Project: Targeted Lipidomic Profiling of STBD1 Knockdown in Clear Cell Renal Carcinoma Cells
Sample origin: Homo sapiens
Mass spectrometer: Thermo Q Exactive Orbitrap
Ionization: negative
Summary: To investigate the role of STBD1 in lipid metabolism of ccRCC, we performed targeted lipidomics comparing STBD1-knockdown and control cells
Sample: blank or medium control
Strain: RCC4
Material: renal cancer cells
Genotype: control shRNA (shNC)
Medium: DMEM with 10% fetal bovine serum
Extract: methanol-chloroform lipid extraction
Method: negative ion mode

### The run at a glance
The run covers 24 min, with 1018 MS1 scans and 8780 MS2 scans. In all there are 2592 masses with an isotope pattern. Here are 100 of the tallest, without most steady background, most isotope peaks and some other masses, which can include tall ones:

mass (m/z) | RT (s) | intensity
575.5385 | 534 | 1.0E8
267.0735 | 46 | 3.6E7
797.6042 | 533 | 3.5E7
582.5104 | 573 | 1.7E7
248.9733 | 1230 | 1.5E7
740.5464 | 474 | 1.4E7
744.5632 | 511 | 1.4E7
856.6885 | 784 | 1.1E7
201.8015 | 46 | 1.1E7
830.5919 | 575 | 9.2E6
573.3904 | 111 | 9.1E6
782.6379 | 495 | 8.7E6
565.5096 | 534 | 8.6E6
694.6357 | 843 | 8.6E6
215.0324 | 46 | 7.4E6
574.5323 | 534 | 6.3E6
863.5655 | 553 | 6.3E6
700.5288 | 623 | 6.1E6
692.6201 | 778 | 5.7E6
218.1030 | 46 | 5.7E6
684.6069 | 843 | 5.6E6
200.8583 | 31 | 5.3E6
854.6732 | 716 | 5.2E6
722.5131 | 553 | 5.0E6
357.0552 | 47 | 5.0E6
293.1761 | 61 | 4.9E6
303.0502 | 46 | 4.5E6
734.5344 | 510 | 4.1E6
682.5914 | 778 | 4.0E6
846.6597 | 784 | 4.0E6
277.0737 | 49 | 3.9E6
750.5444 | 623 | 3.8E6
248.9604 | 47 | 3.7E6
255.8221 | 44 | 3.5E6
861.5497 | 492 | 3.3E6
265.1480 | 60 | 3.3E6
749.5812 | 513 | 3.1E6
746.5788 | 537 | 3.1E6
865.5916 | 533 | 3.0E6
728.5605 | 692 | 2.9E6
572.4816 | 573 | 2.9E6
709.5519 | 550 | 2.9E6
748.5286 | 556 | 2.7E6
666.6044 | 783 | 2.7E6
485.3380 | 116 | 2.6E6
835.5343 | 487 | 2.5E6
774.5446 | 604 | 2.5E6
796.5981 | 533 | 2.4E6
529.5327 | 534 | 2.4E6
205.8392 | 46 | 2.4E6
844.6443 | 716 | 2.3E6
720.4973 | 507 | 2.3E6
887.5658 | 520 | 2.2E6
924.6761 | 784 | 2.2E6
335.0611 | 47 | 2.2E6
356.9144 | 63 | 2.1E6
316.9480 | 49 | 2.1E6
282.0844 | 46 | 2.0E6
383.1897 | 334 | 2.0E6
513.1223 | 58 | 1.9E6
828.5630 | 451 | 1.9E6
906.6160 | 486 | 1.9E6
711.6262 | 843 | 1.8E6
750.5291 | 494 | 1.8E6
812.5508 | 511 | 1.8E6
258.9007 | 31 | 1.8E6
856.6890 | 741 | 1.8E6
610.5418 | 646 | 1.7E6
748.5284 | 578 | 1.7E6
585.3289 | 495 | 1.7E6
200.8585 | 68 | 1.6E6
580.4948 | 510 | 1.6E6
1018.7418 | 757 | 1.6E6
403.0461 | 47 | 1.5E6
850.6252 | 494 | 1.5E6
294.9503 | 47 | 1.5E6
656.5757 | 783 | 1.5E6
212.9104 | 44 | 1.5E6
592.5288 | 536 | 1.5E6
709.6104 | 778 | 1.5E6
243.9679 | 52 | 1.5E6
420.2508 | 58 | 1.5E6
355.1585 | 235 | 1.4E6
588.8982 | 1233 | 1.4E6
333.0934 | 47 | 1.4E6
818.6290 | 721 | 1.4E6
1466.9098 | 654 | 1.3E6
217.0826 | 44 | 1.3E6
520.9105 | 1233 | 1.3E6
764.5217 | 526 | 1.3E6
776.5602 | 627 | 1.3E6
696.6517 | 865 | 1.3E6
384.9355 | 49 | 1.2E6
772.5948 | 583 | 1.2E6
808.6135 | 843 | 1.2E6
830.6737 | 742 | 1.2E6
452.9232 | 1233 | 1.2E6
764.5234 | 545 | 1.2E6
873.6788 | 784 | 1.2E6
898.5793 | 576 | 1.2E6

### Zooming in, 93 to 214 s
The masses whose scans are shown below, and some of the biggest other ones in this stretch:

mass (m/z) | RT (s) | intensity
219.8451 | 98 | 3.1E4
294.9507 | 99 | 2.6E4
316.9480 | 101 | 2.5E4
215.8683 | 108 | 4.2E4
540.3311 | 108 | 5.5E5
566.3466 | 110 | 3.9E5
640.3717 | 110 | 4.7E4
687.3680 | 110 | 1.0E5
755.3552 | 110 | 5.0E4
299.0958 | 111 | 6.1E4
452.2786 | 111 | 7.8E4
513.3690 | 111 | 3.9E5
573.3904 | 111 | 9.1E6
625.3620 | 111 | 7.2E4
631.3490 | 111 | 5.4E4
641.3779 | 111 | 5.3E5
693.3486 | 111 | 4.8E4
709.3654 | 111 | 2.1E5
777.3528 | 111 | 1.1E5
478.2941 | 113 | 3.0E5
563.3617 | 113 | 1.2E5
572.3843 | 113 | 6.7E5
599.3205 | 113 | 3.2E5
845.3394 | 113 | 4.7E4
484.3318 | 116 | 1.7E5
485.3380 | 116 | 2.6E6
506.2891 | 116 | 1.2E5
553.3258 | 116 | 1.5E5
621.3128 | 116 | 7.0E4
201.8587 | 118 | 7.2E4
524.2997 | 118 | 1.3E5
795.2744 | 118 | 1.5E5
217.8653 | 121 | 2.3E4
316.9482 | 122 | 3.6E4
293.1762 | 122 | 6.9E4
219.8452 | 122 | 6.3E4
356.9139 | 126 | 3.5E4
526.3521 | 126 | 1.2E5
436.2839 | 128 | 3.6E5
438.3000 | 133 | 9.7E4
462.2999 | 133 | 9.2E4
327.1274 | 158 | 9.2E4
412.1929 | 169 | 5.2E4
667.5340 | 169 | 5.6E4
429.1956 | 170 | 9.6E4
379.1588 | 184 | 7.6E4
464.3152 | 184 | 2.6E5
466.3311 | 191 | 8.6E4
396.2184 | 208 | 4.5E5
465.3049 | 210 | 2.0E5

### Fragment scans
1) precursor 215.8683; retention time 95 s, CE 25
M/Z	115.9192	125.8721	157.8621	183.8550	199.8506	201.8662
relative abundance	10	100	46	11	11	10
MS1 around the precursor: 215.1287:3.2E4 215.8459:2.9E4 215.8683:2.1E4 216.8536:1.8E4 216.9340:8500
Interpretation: Reads as inorganic or metal-containing ion. The spectrum may be mixed.

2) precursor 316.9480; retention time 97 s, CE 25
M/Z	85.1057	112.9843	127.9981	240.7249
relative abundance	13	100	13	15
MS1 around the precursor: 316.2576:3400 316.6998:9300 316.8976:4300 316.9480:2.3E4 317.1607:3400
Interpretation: Reads as inorganic or metal-containing ion.

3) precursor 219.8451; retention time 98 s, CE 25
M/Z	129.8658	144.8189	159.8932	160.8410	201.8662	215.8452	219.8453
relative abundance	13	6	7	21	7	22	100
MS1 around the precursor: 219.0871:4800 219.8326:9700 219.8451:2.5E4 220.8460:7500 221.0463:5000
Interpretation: Reads as inorganic or metal-containing ion. The spectrum may be mixed.

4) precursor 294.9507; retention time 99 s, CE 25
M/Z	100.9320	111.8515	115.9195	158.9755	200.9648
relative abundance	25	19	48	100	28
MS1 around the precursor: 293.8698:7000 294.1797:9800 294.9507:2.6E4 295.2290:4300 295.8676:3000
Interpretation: Reads as inorganic or metal-containing ion.

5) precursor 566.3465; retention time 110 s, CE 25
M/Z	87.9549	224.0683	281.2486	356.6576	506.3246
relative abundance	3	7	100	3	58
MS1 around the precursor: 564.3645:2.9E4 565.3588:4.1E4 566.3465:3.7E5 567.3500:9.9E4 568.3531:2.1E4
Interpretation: LPC 18:1, C26H52NO7P, [M+HCOO]-; lysophosphatidylcholine by its class-specific fragments. Double-bond position and branching are not determined.
Peak assignments: m/z 224.0683 C7H15NO5P- | m/z 281.2486 C18H33O2- | m/z 506.3246 C25H49NO7P- loss of C2H4O2

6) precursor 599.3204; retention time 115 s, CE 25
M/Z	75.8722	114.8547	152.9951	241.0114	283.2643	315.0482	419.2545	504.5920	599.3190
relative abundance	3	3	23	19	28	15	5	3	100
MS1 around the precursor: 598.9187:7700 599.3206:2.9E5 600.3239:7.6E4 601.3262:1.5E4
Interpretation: [M-H]- of LPI 18:0, C27H53O12P (rule-based lipid annotation). Branching and the place of the chain on the backbone are not determined.
Peak assignments: m/z 152.9951 C3H6O5P- | m/z 241.0114 C6H10O8P- | m/z 283.2643 C18H35O2- | m/z 315.0482 C9H16O10P- | m/z 599.3190 C27H52O12P- precursor

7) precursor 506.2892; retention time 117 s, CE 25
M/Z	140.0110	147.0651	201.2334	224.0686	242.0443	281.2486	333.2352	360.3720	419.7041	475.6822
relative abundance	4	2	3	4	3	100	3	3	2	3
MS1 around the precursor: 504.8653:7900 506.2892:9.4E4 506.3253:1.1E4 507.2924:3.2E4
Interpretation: C24H45NO8P-; most likely C24H46NO8P as [M-H]-. No structure assigned. Likely class: Glycerophospholipids.
Possible structures for C24H46NO8P [M-H]- (probability): 0.15 CCCCCCCCC=CCCCCCCCC(=O)OCC(COP(=O)(O)OCCN)OC=O (in silico) | 0.08 CCCCCCCCC=CCCCCCCCC(=O)OC(COC=O)COP(=O)(O)OCCN (in silico) | 0.77 something else
Peak assignments: m/z 140.0110 C2H7NO4P- | m/z 224.0686 C7H15NO5P- | m/z 281.2486 C18H33O2-

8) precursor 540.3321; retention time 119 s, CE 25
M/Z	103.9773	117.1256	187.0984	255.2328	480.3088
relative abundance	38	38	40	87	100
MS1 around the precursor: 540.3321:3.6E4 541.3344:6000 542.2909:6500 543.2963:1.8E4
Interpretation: Level 3: LPC 16:0 | C24H50NO7P | [M+HCOO]-.
Peak assignments: m/z 187.0984 C9H15O4- | m/z 255.2328 C16H31O2- | m/z 480.3088 C23H47NO7P- loss of C2H4O2

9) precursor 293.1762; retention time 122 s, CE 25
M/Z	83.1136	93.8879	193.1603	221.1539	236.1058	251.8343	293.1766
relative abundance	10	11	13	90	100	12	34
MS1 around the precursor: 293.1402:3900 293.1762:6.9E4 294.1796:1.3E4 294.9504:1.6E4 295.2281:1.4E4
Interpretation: C17H25O4-; most likely C17H26O4 as [M-H]-. No structure assigned.
Possible structures for C17H26O4 [M-H]- (probability): 0.36 CC(C)(C)C1=CC(O)(CCC(=O)O)C=C(C(C)(C)C)C1=O | 0.04 CCOC(=O)C1=CC(O)(C(C)(C)C)C(=O)C(C(C)(C)C)=C1 | 0.04 (3,5-ditert-butyl-4-hydroxyphenyl) 3-hydroxypropanoate, CC(C)(C)c1cc(OC(=O)CCO)cc(C(C)(C)C)c1O | 0.56 something else
Peak assignments: m/z 193.1603 C13H21O- loss of C4H4O3 | m/z 221.1539 C14H21O2- loss of C3H4O2 | m/z 236.1058 C13H16O4-• | m/z 293.1766 C17H25O4- precursor

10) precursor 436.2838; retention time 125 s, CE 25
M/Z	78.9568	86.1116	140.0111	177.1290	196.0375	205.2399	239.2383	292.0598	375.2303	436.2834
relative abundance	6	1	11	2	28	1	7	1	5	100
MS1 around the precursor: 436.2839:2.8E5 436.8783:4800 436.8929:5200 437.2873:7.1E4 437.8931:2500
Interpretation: The ion is C21H43NO6P-. Likely class: Glycerophospholipids.
Peak assignments: m/z 140.0111 C2H7NO4P- | m/z 177.1290 C12H17O- | m/z 196.0375 C5H11NO5P- | m/z 239.2383 C16H31O- loss of C5H12NO5P | m/z 375.2303 C19H36O5P- loss of C2H7NO | m/z 436.2834 C21H43NO6P- precursor

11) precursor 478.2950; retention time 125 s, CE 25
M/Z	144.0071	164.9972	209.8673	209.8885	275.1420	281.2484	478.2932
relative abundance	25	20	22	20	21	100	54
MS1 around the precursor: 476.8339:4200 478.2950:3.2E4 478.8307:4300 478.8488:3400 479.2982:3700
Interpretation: Tentatively the lipid LPE 18:1 (C23H46NO7P, [M-H]-). A better scan would help confirm this.
Peak assignments: m/z 144.0071 CH7NO5P- | m/z 275.1420 C13H24O4P- | m/z 281.2484 C18H33O2- loss of C5H12NO5P | m/z 478.2932 C23H45NO7P- precursor

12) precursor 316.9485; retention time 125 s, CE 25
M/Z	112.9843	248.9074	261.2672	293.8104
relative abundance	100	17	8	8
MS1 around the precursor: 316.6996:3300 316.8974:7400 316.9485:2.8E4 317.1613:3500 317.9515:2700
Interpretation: Reads as inorganic or metal-containing ion.

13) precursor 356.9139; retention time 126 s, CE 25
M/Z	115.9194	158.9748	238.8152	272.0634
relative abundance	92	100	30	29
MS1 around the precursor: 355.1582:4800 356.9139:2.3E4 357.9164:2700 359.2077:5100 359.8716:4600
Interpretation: Reads as inorganic or metal-containing ion. A better scan would help confirm this.

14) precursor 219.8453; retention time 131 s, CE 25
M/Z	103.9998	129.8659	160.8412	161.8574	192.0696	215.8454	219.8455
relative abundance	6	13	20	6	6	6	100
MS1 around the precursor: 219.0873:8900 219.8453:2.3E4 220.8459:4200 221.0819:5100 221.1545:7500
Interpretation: Reads as inorganic or metal-containing ion. A better scan would help confirm this.

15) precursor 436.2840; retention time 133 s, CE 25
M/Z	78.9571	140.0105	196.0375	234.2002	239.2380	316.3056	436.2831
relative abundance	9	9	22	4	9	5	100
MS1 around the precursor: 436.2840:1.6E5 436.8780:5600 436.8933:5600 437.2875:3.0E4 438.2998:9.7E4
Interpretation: The ion is C21H43NO6P-. Likely class: Glycerophospholipids.
Peak assignments: m/z 196.0375 C5H11NO5P- | m/z 239.2380 C16H31O- loss of C5H12NO5P | m/z 436.2831 C21H43NO6P- precursor

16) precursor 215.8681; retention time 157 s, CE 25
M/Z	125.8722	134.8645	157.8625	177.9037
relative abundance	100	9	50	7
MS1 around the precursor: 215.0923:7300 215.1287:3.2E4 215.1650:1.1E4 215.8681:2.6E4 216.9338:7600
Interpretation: Reads as inorganic or metal-containing ion. A better scan would help confirm this.

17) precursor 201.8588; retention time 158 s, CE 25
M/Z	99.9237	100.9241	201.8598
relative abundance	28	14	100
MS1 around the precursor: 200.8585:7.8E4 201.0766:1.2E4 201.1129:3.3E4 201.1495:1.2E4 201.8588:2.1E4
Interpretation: Reads as inorganic or metal-containing ion. A better scan would help confirm this.

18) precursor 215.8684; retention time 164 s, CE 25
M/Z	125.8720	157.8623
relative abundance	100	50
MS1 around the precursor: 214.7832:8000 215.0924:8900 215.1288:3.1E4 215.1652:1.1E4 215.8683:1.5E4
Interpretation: Reads as inorganic or metal-containing ion.

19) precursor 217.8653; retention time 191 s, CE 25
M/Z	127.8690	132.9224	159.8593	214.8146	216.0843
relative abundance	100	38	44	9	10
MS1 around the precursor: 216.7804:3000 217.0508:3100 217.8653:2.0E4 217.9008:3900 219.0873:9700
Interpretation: Reads as inorganic or metal-containing ion.

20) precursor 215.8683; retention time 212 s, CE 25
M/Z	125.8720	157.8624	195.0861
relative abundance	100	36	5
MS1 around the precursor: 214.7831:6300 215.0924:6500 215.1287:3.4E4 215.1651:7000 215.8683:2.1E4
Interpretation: Reads as inorganic or metal-containing ion. A better scan would help confirm this.

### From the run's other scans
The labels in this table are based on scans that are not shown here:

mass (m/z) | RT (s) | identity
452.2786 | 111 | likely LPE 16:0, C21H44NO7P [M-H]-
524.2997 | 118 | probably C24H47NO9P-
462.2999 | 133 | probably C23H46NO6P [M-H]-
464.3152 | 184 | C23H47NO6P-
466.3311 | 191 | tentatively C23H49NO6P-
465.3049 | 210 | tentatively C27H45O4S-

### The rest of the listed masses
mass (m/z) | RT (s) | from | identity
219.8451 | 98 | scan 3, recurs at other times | probably an inorganic or metal-containing ion (perhaps background, or a peak's tail)
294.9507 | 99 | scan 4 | probably an inorganic or metal-containing ion
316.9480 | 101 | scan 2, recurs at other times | probably an inorganic or metal-containing ion (perhaps background, or a peak's tail)
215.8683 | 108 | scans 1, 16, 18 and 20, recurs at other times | probably an inorganic or metal-containing ion (perhaps background, or a peak's tail)
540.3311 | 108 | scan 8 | LPC 16:0, C24H50NO7P [M+HCOO]-
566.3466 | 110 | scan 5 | LPC 18:1, C26H52NO7P [M+HCOO]-
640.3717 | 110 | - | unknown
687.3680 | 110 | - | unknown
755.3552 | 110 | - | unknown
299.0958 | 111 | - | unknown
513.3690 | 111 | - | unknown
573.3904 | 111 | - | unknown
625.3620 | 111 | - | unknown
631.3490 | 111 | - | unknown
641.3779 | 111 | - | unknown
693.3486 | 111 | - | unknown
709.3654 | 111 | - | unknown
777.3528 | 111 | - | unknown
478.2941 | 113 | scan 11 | tentatively LPE 18:1, C23H46NO7P [M-H]-
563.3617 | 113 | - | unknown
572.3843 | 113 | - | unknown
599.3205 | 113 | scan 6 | LPI 18:0, C27H53O12P [M-H]-
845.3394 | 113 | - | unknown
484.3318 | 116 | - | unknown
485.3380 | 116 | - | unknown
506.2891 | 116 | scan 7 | probably C24H46NO8P [M-H]-
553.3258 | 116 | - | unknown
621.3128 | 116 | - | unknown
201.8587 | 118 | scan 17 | probably an inorganic or metal-containing ion
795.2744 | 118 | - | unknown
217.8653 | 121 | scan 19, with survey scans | probably an isotope peak of 215.8683
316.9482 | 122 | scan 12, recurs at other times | probably an inorganic or metal-containing ion (perhaps background, or a peak's tail)
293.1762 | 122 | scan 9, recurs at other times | probably C17H26O4 [M-H]- (perhaps background, or a peak's tail)
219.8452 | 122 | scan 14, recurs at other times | probably an inorganic or metal-containing ion (perhaps background, or a peak's tail)
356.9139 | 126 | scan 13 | probably an inorganic or metal-containing ion
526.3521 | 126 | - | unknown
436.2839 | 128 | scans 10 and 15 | C21H43NO6P-
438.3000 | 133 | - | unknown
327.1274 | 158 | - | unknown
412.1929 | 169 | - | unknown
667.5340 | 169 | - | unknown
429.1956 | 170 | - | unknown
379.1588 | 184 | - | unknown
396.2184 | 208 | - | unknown